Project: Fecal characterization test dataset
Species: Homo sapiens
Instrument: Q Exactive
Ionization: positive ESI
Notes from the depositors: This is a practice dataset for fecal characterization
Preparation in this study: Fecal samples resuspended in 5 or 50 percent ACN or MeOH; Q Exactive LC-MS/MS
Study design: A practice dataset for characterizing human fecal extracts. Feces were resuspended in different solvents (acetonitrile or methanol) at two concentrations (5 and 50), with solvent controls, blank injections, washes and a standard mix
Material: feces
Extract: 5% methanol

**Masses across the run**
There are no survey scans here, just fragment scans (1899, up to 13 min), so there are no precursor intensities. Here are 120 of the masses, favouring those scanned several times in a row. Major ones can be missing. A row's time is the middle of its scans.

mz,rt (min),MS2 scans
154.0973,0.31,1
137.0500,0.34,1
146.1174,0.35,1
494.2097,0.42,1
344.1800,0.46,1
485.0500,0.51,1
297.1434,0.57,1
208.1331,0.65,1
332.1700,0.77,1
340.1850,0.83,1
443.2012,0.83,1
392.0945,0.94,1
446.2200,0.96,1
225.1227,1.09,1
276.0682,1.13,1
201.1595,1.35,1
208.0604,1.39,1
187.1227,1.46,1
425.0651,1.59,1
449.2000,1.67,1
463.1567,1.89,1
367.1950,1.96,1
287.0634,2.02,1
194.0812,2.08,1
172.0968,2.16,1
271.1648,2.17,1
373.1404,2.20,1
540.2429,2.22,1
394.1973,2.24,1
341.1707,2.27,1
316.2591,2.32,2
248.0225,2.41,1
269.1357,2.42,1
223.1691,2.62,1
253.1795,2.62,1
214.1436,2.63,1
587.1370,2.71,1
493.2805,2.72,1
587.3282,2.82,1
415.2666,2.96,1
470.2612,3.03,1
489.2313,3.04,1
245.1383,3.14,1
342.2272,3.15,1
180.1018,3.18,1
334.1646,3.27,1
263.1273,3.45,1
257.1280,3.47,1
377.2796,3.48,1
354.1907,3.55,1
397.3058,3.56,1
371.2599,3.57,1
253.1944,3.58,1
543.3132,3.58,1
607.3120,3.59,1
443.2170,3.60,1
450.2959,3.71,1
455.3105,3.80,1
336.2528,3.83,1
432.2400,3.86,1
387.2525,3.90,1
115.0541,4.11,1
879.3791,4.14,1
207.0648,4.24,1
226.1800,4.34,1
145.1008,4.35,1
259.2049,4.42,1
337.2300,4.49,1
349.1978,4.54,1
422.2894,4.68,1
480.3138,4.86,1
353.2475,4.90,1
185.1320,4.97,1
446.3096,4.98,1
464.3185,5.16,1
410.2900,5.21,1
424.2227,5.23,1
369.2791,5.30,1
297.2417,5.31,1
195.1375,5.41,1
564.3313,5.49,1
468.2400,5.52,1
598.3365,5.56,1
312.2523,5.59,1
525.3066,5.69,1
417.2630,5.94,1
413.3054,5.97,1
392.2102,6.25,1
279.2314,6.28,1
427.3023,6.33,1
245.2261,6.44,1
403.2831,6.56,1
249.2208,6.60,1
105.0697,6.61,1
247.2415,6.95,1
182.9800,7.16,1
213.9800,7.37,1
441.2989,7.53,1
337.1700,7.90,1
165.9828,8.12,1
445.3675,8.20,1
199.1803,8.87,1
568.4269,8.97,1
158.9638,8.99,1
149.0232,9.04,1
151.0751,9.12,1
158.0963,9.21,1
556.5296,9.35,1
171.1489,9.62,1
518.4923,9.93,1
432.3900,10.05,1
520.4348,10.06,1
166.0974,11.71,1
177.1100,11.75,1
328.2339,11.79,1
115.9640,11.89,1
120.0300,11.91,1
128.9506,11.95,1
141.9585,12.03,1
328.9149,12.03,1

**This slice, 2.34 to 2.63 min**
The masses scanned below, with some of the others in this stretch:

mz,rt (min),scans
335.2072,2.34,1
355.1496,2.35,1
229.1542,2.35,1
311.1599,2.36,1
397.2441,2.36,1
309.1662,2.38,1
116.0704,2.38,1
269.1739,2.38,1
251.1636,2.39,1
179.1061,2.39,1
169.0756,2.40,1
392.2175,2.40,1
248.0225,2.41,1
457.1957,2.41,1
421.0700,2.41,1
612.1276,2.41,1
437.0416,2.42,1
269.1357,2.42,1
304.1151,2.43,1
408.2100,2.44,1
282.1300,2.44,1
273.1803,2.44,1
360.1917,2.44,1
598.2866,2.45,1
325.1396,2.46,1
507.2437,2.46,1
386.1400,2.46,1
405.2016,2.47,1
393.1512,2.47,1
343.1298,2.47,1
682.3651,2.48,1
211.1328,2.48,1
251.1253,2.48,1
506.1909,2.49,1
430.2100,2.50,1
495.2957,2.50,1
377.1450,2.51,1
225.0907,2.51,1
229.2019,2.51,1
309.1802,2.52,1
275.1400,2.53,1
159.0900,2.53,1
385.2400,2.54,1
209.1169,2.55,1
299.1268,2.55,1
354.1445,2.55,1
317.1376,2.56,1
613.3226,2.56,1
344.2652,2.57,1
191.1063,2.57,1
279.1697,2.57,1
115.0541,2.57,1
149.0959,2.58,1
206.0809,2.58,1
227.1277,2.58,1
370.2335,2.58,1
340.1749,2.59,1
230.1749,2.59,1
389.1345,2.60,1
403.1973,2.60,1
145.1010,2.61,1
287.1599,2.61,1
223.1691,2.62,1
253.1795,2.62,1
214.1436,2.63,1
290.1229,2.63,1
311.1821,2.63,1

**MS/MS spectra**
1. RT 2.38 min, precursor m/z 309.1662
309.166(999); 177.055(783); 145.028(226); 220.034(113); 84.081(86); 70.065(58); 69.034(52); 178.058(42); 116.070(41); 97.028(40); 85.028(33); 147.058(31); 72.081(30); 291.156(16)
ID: Low-mass fragments fit 116.070 C5H10NO2+, 97.028 C5H5O2+, 84.081 C5H10N+, 70.065 C4H8N+, 69.034 C4H5O+. Formula: undetermined. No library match.

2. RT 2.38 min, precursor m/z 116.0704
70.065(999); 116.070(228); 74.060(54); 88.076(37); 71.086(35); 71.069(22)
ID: Ion formula C5H10NO2+; adduct and structure open. May be an in-source fragment.
Fragment ions: 70.065: C4H8N+ loss of CH2O2 | 74.060: C3H8NO+ loss of C2H2O | 116.070: C5H10NO2+ precursor

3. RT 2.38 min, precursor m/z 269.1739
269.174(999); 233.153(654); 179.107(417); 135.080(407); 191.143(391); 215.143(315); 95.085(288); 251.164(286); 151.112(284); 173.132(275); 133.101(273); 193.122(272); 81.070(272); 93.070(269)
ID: C15H25O4+; most likely C15H24O4 as [M+H]+. No structure assigned.
Ranked candidates for C15H24O4 [M+H]+: Deoxydihydro-artemisinin, CC1CCC2C(C)C(O)OC3OC4(C)CCC1C32O4, p=0.10 | CC1CCC2C(C)COC3OC4(C)CCC1C32OO4, p=0.03 | not listed, p=0.87
Fragment ions: 81.070: C6H9+ | 93.070: C7H9+ | 95.085: C7H11+ | 133.101: C10H13+ | 135.080: C9H11O+ | 151.112: C10H15O+ | 173.132: C13H17+ | 179.107: C11H15O2+ loss of C4H10O2 | 191.143: C13H19O+ loss of C2H6O3 | 193.122: C12H17O2+ loss of C3H8O2 | 215.143: C15H19O+ loss of 3 H2O | 233.153: C15H21O2+ loss of 2 H2O | 251.164: C15H23O3+ loss of H2O | 269.174: C15H25O4+ precursor

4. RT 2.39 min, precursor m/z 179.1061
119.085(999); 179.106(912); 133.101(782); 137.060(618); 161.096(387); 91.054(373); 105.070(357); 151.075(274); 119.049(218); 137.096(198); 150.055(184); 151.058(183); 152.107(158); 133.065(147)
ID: Ion formula C11H15O2+; adduct and structure open.
Fragment ions: 91.054: C7H7+ loss of C4H8O2 | 105.070: C8H9+ loss of C3H6O2 | 119.049: C8H7O+ loss of C3H8O | 119.085: C9H11+ loss of C2H4O2 | 133.065: C9H9O+ loss of C2H6O | 133.101: C10H13+ loss of CH2O2 | 137.060: C8H9O2+ loss of C3H6 | 137.096: C9H13O+ loss of C2H2O | 151.075: C9H11O2+ loss of C2H4 | 161.096: C11H13O+ loss of H2O | 179.106: C11H15O2+ precursor

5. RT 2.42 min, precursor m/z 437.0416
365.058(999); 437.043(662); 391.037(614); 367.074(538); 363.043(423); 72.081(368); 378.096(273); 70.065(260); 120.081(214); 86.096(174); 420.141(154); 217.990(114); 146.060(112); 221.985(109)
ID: Mass differences fit CH2O2 to 391.037. Low-mass fragments fit 120.081 C8H10N+, 86.096 C5H12N+, 72.081 C4H10N+, 70.065 C4H8N+. Commonly read as 120.081 (phenylalanine immonium), 86.096 (leucine or isoleucine immonium), 70.065 (proline immonium), though other structures fit. Formula: undetermined. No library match.

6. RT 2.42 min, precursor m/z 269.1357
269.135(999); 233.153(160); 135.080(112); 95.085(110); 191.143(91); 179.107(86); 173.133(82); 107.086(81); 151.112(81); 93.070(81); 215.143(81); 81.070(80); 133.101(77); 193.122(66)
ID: Low-mass fragments fit 133.101 C10H13+, 107.086 C8H11+, 95.085 C7H11+, 93.070 C7H9+, 81.070 C6H9+. Formula: undetermined. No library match.

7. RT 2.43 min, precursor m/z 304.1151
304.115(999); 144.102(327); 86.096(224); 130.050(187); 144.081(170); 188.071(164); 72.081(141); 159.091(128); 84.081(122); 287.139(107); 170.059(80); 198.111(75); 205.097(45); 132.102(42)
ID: Tentatively COc1cc(CCC(=O)NCCCC(=O)O)ccc1O or a related isomer (C14H19NO5, [M+Na]+). Another ion of the same compound would help confirm this.
Fragment ions: 72.081: C4H10N+ | 84.081: C5H10N+ | 86.096: C5H12N+ | 130.050: C5H8NO3+ | 132.102: C6H14NO2+ | 144.081: C10H10N+ | 144.102: C7H14NO2+ | 170.059: C11H8NO+ | 188.071: C11H10NO2+ | 304.115: C14H19NNaO5+ precursor

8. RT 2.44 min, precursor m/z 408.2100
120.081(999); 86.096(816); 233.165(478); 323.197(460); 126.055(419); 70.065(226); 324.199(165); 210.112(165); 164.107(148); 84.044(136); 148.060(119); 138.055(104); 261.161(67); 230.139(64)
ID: Tentatively Leu-Phe-Glu, CC(C)CC(N)C(=O)NC(Cc1ccccc1)C(=O)NC(CCC(=O)O)C(=O)O or a related isomer (C20H29N3O6, [M+H]+). Class: Polypeptides.
Fragment ions: 70.065: C4H8N+ | 84.044: C4H6NO+ | 86.096: C5H12N+ | 120.081: C8H10N+ | 126.055: C6H8NO2+ | 138.055: C7H8NO2+ | 148.060: C5H10NO4+ | 164.107: C10H14NO+ | 210.112: C11H16NO3+ | 230.139: C11H20NO4+ | 233.165: C14H21N2O+ | 323.197: C17H27N2O4+ loss of C3H3NO2

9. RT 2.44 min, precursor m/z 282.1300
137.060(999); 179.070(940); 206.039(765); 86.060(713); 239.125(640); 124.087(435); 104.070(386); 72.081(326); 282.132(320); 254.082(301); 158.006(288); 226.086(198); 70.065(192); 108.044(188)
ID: Mass differences fit HNCO to 239.125. Low-mass fragments fit 104.070 C4H10NO2+, 86.060 C4H8NO+, 72.081 C4H10N+, 70.065 C4H8N+. Commonly read as 70.065 (proline immonium), though other structures fit. Formula: undetermined. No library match.

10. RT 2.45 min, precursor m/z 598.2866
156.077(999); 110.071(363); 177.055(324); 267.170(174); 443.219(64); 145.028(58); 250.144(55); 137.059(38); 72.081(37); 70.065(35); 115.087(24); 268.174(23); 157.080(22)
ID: Low-mass fragments fit 156.077 C6H10N3O2+, 110.071 C5H8N3+. Commonly read as 110.071 (histidine immonium), though other structures fit. Candidate ion formulas, none certain: C30H40N5O8+, score 0.20. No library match.

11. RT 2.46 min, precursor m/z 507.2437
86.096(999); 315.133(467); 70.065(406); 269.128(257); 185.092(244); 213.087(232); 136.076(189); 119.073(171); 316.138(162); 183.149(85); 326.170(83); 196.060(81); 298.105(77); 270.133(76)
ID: C24H35N4O8+; most likely C24H34N4O8 as [M+H]+. No structure assigned.
Ranked candidates for C24H34N4O8 [M+H]+: CCC(C)C(NC(=O)C1CCCN1C(=O)C(N)CC(=O)O)C(=O)NC(Cc1ccc(O)cc1)C(=O)O (in silico), p=0.15 | not listed, p=0.85
Fragment ions: 70.065: C4H8N+ | 86.096: C5H12N+ | 119.073: C8H9N+• | 136.076: C8H10NO+ | 183.149: C10H19N2O+ | 185.092: C8H13N2O3+ | 196.060: C9H10NO4+ | 213.087: C9H13N2O4+ | 269.128: C16H17N2O2+ | 315.133: C17H19N2O4+

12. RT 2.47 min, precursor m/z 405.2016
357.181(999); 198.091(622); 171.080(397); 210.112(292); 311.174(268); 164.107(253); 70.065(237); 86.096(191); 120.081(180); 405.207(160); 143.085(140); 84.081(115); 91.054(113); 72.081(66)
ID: Ion formula C21H29N2O6+; adduct and structure open. Class: Carboxylic acids and derivatives.
Fragment ions: 70.065: C4H8N+ | 72.081: C4H10N+ | 84.081: C5H10N+ | 86.096: C5H12N+ | 91.054: C7H7+ | 120.081: C8H10N+ | 143.085: C11H11+ | 164.107: C10H14NO+ | 171.080: C12H11O+ | 198.091: C13H12NO+ | 210.112: C11H16NO3+ | 311.174: C19H23N2O2+ loss of C2H6O4 | 357.181: C20H25N2O4+ loss of CH4O2 | 405.207: C21H29N2O6+ precursor

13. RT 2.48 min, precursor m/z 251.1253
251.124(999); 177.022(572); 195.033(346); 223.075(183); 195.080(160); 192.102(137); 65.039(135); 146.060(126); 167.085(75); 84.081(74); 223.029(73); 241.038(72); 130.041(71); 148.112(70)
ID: Low-mass fragments fit 148.112 C10H14N+, 84.081 C5H10N+, 65.039 C5H5+. Formula: undetermined. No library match.

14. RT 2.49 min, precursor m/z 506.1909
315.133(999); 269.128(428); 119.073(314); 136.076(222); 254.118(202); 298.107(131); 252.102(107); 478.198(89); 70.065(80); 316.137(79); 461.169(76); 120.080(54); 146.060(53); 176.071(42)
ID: C27H28N3O7+; most likely C27H27N3O7 as [M+H]+. No structure assigned.
Ranked candidates for C27H27N3O7 [M+H]+: NC1Cc2ccc(O)c(c2)Oc2ccc(cc2)CC(C(=O)O)NC(=O)C(Cc2ccc(O)cc2)NC1=O (in silico), p=0.14 | NC1Cc2ccc(cc2)Oc2cc(ccc2O)CC(C(=O)O)N=C(O)C(Cc2ccc(O)cc2)N=C1O (in silico), p=0.03 | not listed, p=0.83
Fragment ions: 70.065: C4H8N+ | 119.073: C8H9N+• | 120.080: C8H10N+ | 136.076: C8H10NO+ | 146.060: C9H8NO+ | 176.071: C10H10NO2+ | 252.102: C16H14NO2+ | 254.118: C16H16NO2+ | 269.128: C16H17N2O2+ | 298.107: C17H16NO4+ | 315.133: C17H19N2O4+ | 478.198: C26H28N3O6+ loss of CO

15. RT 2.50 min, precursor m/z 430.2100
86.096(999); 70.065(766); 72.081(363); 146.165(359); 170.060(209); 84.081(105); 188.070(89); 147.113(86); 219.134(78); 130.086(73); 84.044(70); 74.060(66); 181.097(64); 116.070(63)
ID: Low-mass fragments fit 147.113 C6H15N2O2+, 146.165 C7H20N3+, 130.086 C6H12NO2+, 116.070 C5H10NO2+, 86.096 C5H12N+, 84.081 C5H10N+, 84.044 C4H6NO+, 74.060 C3H8NO+, 72.081 C4H10N+, 70.065 C4H8N+. Commonly read as 86.096 (leucine or isoleucine immonium), 70.065 (proline immonium), though other structures fit. Formula: undetermined. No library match.

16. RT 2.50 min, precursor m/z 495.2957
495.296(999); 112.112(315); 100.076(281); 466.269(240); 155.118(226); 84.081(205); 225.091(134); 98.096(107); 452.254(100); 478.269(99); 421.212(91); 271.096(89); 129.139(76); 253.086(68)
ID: C28H39N4O4+; most likely C28H38N4O4 as [M+H]+. No structure assigned. Class: Macrolactams.
Ranked candidates for C28H38N4O4 [M+H]+: O=C1CC2NCCCNCCCCN(CCCN1)C(=O)CCc1ccc(O)c(c1)Oc1ccc2cc1 (in silico), p=0.18 | not listed, p=0.82
Fragment ions: 84.081: C5H10N+ | 98.096: C6H12N+ | 100.076: C5H10NO+ | 112.112: C7H14N+ | 129.139: C7H17N2+ | 155.118: C8H15N2O+ | 225.091: C15H13O2+ | 253.086: C16H13O3+ | 271.096: C16H15O4+ | 421.212: C25H29N2O4+ loss of C3H10N2 | 452.254: C26H34N3O4+ loss of C2H5N | 466.269: C27H36N3O4+ loss of CH3N | 478.269: C28H36N3O4+ loss of NH3 | 495.296: C28H39N4O4+ precursor

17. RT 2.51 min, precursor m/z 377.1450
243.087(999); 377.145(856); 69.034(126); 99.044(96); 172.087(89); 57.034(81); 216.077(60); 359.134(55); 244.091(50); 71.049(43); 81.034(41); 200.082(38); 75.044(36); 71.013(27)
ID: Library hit: Riboflavin; C17H20N4O6; [M+H]+; Cc1cc2nc3c(=O)[nH]c(=O)nc-3n(CC(O)C(O)C(O)CO)c2cc1C.
Fragment ions: 57.034: C3H5O+ | 69.034: C4H5O+ | 71.013: C3H3O2+ | 71.049: C4H7O+ | 75.044: C3H7O2+ | 81.034: C5H5O+ | 99.044: C5H7O2+ | 172.087: C10H10N3+ | 200.082: C11H10N3O+ | 216.077: C11H10N3O2+ | 243.087: C12H11N4O2+ | 359.134: C17H19N4O5+ loss of H2O | 377.145: C17H21N4O6+ precursor

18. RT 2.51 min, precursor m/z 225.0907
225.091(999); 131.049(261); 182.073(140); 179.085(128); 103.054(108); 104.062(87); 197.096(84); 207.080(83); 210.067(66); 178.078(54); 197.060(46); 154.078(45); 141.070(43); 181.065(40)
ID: Ion formula C15H13O2+; adduct and structure open.
Fragment ions: 103.054: C8H7+ | 104.062: C8H8+• | 131.049: C9H7O+ loss of C6H6O | 141.070: C11H9+ loss of C4H4O2 | 154.078: C12H10+• | 178.078: C14H10+• | 179.085: C14H11+ loss of CH2O2 | 181.065: C13H9O+ loss of C2H4O | 182.073: C13H10O+• | 197.060: C13H9O2+ loss of C2H4 | 197.096: C14H13O+ loss of CO | 207.080: C15H11O+ loss of H2O | 210.067: C14H10O2+• | 225.091: C15H13O2+ precursor

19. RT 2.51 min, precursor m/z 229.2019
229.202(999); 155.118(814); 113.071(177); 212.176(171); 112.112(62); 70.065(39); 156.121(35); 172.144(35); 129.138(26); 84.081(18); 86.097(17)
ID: C11H25N4O+; most likely C11H24N4O as [M+H]+. No structure assigned.
Ranked candidates for C11H24N4O [M+H]+: NCCCNCCCCN1CCCNC1=O (in silico), p=0.15 | N-(3-aminopropyl)-N'-(3-isocyanatopropyl)butane-1,4-diamine, NCCCNCCCCNCCCN=C=O, p=0.03 | not listed, p=0.82
Fragment ions: 70.065: C4H8N+ | 112.112: C7H14N+ | 113.071: C5H9N2O+ | 155.118: C8H15N2O+ loss of C3H10N2 | 172.144: C8H18N3O+ loss of C3H7N | 212.176: C11H22N3O+ loss of NH3 | 229.202: C11H25N4O+ precursor

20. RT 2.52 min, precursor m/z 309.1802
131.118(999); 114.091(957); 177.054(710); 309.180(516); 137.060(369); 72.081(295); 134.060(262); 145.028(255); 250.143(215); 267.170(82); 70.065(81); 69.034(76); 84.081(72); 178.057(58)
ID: Ion formula C16H25N2O4+; adduct and structure open.
Fragment ions: 69.034: C4H5O+ | 70.065: C4H8N+ | 72.081: C4H10N+ | 84.081: C5H10N+ | 114.091: C6H12NO+ | 131.118: C6H15N2O+ | 134.060: C8H8NO+ | 137.060: C8H9O2+ | 145.028: C9H5O2+ | 177.054: C10H9O3+ | 250.143: C14H20NO3+ loss of C2H5NO | 267.170: C14H23N2O3+ loss of C2H2O | 309.180: C16H25N2O4+ precursor

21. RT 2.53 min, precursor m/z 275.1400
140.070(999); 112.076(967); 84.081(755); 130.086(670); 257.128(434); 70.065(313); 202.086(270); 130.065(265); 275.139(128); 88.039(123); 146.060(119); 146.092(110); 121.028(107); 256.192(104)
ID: C15H19N2O3+; most likely C15H18N2O3 as [M+H]+. No structure assigned.
Ranked candidates for C15H18N2O3 [M+H]+: O=C(O)CCCCNCC(=O)c1c[nH]c2ccccc12 (in silico), p=0.10 | not listed, p=0.90
Fragment ions: 70.065: C4H8N+ | 84.081: C5H10N+ | 88.039: C3H6NO2+ | 112.076: C6H10NO+ | 121.028: C7H5O2+ | 130.065: C9H8N+ | 130.086: C6H12NO2+ | 140.070: C7H10NO2+ | 146.060: C9H8NO+ | 202.086: C12H12NO2+ loss of C3H7NO | 257.128: C15H17N2O2+ loss of H2O | 275.139: C15H19N2O3+ precursor

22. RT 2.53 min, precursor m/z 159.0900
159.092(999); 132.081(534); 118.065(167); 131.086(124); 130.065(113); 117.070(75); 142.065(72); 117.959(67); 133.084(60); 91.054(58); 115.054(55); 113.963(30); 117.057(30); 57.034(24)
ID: Ion formula C10H11N2+; adduct and structure open.
Fragment ions: 91.054: C7H7+ loss of C3H4N2 | 115.054: C9H7+ loss of CH4N2 | 117.070: C9H9+ loss of CH2N2 | 118.065: C8H8N+ loss of C2H3N | 130.065: C9H8N+ loss of CH3N | 132.081: C9H10N+ loss of HCN | 142.065: C10H8N+ loss of NH3 | 159.092: C10H11N2+ precursor

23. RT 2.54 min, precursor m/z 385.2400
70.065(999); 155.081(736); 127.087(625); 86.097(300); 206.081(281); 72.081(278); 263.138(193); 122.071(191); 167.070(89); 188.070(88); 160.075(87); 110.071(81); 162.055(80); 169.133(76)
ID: Low-mass fragments fit 169.133 C9H17N2O+, 167.070 C9H11O3+, 155.081 C7H11N2O2+, 127.087 C6H11N2O+, 122.071 C6H8N3+, 110.071 C5H8N3+, 86.097 C5H12N+, 72.081 C4H10N+, 70.065 C4H8N+. Commonly read as 86.097 (leucine or isoleucine immonium), 70.065 (proline immonium), though other structures fit. Formula: undetermined. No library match.

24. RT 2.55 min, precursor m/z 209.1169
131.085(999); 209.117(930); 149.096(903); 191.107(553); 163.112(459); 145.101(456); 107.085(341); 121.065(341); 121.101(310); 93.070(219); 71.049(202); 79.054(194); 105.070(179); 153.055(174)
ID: Ion formula C12H17O3+; adduct and structure open.
Fragment ions: 71.049: C4H7O+ | 79.054: C6H7+ | 93.070: C7H9+ | 105.070: C8H9+ | 107.085: C8H11+ | 121.065: C8H9O+ loss of C4H8O2 | 121.101: C9H13+ loss of C3H4O3 | 131.085: C10H11+ loss of C2H6O3 | 145.101: C11H13+ loss of CH2O2 + H2O | 149.096: C10H13O+ loss of C2H4O2 | 153.055: C8H9O3+ loss of C4H8 | 163.112: C11H15O+ loss of CH2O2 | 191.107: C12H15O2+ loss of H2O | 209.117: C12H17O3+ precursor

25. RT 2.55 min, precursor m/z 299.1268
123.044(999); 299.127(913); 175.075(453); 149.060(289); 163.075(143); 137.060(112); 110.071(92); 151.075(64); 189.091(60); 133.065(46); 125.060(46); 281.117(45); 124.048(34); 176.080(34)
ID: Ion formula C18H19O4+; adduct and structure open.
Fragment ions: 123.044: C7H7O2+ | 125.060: C7H9O2+ | 133.065: C9H9O+ | 137.060: C8H9O2+ | 149.060: C9H9O2+ | 151.075: C9H11O2+ | 163.075: C10H11O2+ | 175.075: C11H11O2+ | 189.091: C12H13O2+ | 281.117: C18H17O3+ loss of H2O | 299.127: C18H19O4+ precursor

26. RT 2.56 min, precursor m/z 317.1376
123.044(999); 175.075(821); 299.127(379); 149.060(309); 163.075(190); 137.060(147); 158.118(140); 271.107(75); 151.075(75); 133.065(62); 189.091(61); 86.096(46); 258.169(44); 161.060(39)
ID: Ion formula C18H21O5+; adduct and structure open.
Fragment ions: 123.044: C7H7O2+ | 133.065: C9H9O+ | 137.060: C8H9O2+ | 149.060: C9H9O2+ | 151.075: C9H11O2+ | 163.075: C10H11O2+ | 175.075: C11H11O2+ | 189.091: C12H13O2+ | 299.127: C18H19O4+ loss of H2O

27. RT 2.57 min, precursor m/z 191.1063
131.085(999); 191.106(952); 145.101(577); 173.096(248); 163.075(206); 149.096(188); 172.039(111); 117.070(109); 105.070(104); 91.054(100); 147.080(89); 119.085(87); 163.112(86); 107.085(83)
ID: Ion formula C12H15O2+; adduct and structure open. May be an in-source fragment.
Fragment ions: 91.054: C7H7+ | 105.070: C8H9+ loss of C4H6O2 | 107.085: C8H11+ loss of C4H4O2 | 117.070: C9H9+ loss of C3H6O2 | 119.085: C9H11+ loss of C3H4O2 | 131.085: C10H11+ loss of C2H4O2 | 145.101: C11H13+ loss of CH2O2 | 147.080: C10H11O+ loss of C2H4O | 149.096: C10H13O+ loss of C2H2O | 163.075: C10H11O2+ loss of C2H4 | 163.112: C11H15O+ loss of CO | 173.096: C12H13O+ loss of H2O | 191.106: C12H15O2+ precursor

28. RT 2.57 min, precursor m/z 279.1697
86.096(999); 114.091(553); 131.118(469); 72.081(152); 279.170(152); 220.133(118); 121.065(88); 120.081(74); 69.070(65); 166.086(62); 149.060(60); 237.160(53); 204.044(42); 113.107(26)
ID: C15H23N2O3+; most likely C15H22N2O3 as [M+H]+. No structure assigned.
Ranked candidates for C15H22N2O3 [M+H]+: H-Ile-Phe, CCC(C)C(N)C(=O)NC(Cc1ccccc1)C(=O)O, p=0.16 | H-Leu-Phe-OH, CC(C)CC(N)C(=O)NC(Cc1ccccc1)C(=O)O, p=0.12 | not listed, p=0.72
Fragment ions: 69.070: C5H9+ | 72.081: C4H10N+ | 86.096: C5H12N+ | 114.091: C6H12NO+ | 120.081: C8H10N+ | 121.065: C8H9O+ | 131.118: C6H15N2O+ | 149.060: C9H9O2+ | 166.086: C9H12NO2+ | 220.133: C13H18NO2+ loss of C2H5NO | 237.160: C13H21N2O2+ loss of C2H2O | 279.170: C15H23N2O3+ precursor

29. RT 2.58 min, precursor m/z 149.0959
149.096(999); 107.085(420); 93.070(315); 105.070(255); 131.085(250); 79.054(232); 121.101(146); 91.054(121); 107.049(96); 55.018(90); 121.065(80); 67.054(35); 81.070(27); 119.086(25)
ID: Ion formula C10H13O+; adduct and structure open.
Fragment ions: 55.018: C3H3O+ loss of C7H10 | 67.054: C5H7+ loss of C5H6O | 79.054: C6H7+ loss of C4H6O | 81.070: C6H9+ loss of C4H4O | 91.054: C7H7+ loss of C3H6O | 93.070: C7H9+ loss of C3H4O | 105.070: C8H9+ loss of C2H4O | 107.049: C7H7O+ loss of C3H6 | 107.085: C8H11+ loss of C2H2O | 119.086: C9H11+ loss of CH2O | 121.065: C8H9O+ loss of C2H4 | 121.101: C9H13+ loss of CO | 131.085: C10H11+ loss of H2O | 149.096: C10H13O+ precursor

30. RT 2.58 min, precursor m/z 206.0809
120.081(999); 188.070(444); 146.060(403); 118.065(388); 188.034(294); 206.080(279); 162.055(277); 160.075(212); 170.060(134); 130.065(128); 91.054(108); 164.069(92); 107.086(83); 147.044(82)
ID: Ion formula C11H12NO3+; adduct and structure open.
Fragment ions: 91.054: C7H7+ | 107.086: C8H11+ loss of C3HNO3 | 118.065: C8H8N+ loss of C3H4O3 | 120.081: C8H10N+ loss of C3H2O3 | 130.065: C9H8N+ loss of C2H4O3 | 146.060: C9H8NO+ loss of C2H4O2 | 147.044: C9H7O2+ loss of C2H5NO | 160.075: C10H10NO+ loss of CH2O2 | 162.055: C9H8NO2+ loss of C2H4O | 170.060: C11H8NO+ loss of 2 H2O | 188.070: C11H10NO2+ loss of H2O | 206.080: C11H12NO3+ precursor

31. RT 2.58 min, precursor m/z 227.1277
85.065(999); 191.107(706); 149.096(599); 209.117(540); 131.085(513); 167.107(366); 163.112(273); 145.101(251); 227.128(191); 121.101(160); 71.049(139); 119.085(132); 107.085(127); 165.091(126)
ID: C12H18O4, [M+H]+: 12-hydroxyjasmonic acid or an isomer (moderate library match). C1CC(=O)C(CC=CCCO)C1CC(=O)O.
Fragment ions: 71.049: C4H7O+ | 85.065: C5H9O+ | 119.085: C9H11+ | 131.085: C10H11+ | 145.101: C11H13+ | 149.096: C10H13O+ loss of C2H6O3 | 163.112: C11H15O+ loss of CH2O2 + H2O | 165.091: C10H13O2+ loss of C2H6O2 | 167.107: C10H15O2+ loss of C2H4O2 | 191.107: C12H15O2+ loss of 2 H2O | 209.117: C12H17O3+ loss of H2O | 227.128: C12H19O4+ precursor

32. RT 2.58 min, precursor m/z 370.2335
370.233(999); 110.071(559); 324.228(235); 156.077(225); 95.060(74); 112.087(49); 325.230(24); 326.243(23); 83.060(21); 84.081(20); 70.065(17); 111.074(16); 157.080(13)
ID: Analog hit: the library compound | CCCCCCCCCCCC(=O)NC(Cc1c[nH]cn1)C(=O)O | [M+H]+ | delta +31.9898 | +O2. 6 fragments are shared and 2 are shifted. So [M+H]+ of C18H31N3O5. Likely change: two more oxygens. The link is tentative.
Fragment ions: 83.060: C4H7N2+ | 95.060: C5H7N2+ | 110.071: C5H8N3+ | 112.087: C5H10N3+ | 156.077: C6H10N3O2+ | 324.228: C17H30N3O3+ loss of CH2O2 | 370.233: C18H32N3O5+ precursor

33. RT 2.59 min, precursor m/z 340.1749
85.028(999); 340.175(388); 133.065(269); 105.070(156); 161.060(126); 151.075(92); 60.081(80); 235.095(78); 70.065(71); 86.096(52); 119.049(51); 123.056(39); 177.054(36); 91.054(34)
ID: Ion formula C17H26NO6+; adduct and structure open. Class: Fatty Acyls.
Fragment ions: 60.081: C3H10N+ | 70.065: C4H8N+ | 85.028: C4H5O2+ | 86.096: C5H12N+ | 105.070: C8H9+ | 119.049: C8H7O+ | 133.065: C9H9O+ | 151.075: C9H11O2+ | 161.060: C10H9O2+ | 235.095: C13H15O4+ | 340.175: C17H26NO6+ precursor

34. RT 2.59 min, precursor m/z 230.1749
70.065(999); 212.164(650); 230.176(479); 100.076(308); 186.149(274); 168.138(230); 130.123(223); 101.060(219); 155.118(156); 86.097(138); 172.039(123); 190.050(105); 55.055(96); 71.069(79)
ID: Ion formula C12H24NO3+; adduct and structure open.
Fragment ions: 55.055: C4H7+ | 70.065: C4H8N+ | 86.097: C5H12N+ | 100.076: C5H10NO+ | 101.060: C5H9O2+ | 130.123: C7H16NO+ | 168.138: C10H18NO+ loss of C2H6O2 | 186.149: C10H20NO2+ loss of C2H4O | 212.164: C12H22NO2+ loss of H2O | 230.176: C12H24NO3+ precursor

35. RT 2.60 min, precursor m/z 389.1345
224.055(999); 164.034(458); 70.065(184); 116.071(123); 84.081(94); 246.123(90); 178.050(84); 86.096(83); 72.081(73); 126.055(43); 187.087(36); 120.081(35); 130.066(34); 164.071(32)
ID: C19H21N2O7+; most likely C19H20N2O7 as [M+H]+. No structure assigned.
Fragment ions: 70.065: C4H8N+ | 72.081: C4H10N+ | 84.081: C5H10N+ | 86.096: C5H12N+ | 116.071: C5H10NO2+ | 126.055: C6H8NO2+ | 164.034: C8H6NO3+ | 178.050: C9H8NO3+ | 224.055: C10H10NO5+

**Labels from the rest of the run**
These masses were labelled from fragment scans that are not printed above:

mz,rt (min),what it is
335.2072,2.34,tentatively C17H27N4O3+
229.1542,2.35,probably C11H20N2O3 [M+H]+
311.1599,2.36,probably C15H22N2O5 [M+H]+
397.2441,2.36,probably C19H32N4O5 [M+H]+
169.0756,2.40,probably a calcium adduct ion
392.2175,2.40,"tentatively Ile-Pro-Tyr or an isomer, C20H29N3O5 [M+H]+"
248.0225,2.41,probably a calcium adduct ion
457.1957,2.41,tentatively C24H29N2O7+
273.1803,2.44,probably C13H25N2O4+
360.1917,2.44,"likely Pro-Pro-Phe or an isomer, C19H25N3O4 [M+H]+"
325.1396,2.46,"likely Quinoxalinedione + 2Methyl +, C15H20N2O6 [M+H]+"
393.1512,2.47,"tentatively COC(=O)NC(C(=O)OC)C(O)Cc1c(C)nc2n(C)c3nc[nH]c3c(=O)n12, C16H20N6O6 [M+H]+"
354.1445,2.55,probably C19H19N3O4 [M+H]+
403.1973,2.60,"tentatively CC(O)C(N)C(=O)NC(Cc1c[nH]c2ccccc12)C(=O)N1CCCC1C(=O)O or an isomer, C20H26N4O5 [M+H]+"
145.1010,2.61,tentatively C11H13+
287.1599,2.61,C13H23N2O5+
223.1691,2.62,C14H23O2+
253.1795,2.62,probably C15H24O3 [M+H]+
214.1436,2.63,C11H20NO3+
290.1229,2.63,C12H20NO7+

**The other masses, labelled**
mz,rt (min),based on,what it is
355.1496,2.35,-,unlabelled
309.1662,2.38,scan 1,unlabelled
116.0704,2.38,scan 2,C5H10NO2+
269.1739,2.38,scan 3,probably C15H24O4 [M+H]+
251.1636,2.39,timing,probably [M+H-H2O]+ of the molecule that gives 269.1739 (C15H24O4)
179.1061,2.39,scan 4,C11H15O2+
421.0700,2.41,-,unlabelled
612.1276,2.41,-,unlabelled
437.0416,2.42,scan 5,unlabelled
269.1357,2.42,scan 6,unlabelled
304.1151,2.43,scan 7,"tentatively COc1cc(CCC(=O)NCCCC(=O)O)ccc1O or an isomer, C14H19NO5 [M+Na]+"
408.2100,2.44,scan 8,"tentatively Leu-Phe-Glu or an isomer, C20H29N3O6 [M+H]+"
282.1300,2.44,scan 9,unlabelled
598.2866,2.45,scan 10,unlabelled
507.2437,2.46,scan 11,probably C24H34N4O8 [M+H]+
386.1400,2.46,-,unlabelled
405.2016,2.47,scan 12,C21H29N2O6+
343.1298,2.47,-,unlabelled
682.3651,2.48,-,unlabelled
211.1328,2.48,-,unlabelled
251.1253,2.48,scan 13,unlabelled
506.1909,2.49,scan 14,probably C27H27N3O7 [M+H]+
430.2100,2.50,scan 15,unlabelled
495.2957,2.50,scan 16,probably C28H38N4O4 [M+H]+
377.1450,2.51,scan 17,"putatively Riboflavin, C17H20N4O6 [M+H]+"
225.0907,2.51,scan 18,C15H13O2+
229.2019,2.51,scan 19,probably C11H24N4O [M+H]+
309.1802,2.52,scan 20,C16H25N2O4+
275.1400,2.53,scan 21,probably C15H18N2O3 [M+H]+
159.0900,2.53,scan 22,C10H11N2+
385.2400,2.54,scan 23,unlabelled
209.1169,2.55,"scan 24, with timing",probably [M+H-H2O]+ of the molecule that gives 227.1277 (tentatively 12-hydroxyjasmonic acid or an isomer)
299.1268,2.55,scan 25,C18H19O4+
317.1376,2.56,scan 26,C18H21O5+
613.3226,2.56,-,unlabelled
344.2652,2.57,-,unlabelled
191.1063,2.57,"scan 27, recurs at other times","C12H15O2+ (perhaps background, or a peak's tail)"
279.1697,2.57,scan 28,probably C15H22N2O3 [M+H]+
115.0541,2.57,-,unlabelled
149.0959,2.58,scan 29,C10H13O+
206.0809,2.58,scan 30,C11H12NO3+
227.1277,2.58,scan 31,"tentatively 12-hydroxyjasmonic acid or an isomer, C12H18O4 [M+H]+"
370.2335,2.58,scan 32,probably C18H31N3O5 [M+H]+
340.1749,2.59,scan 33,C17H26NO6+
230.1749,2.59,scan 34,C12H24NO3+
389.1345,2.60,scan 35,probably C19H20N2O7 [M+H]+
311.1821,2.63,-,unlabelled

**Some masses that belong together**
- At 2.38 min, 2 masses probably come from one molecule, C15H24O4: 269.1739 [M+H]+ and 251.1636 [M+H-H2O]+.
- At 2.58 min, 2 masses probably come from one molecule, tentatively 12-hydroxyjasmonic acid or an isomer (C12H18O4): 227.1277 [M+H]+ and 209.1169 [M+H-H2O]+.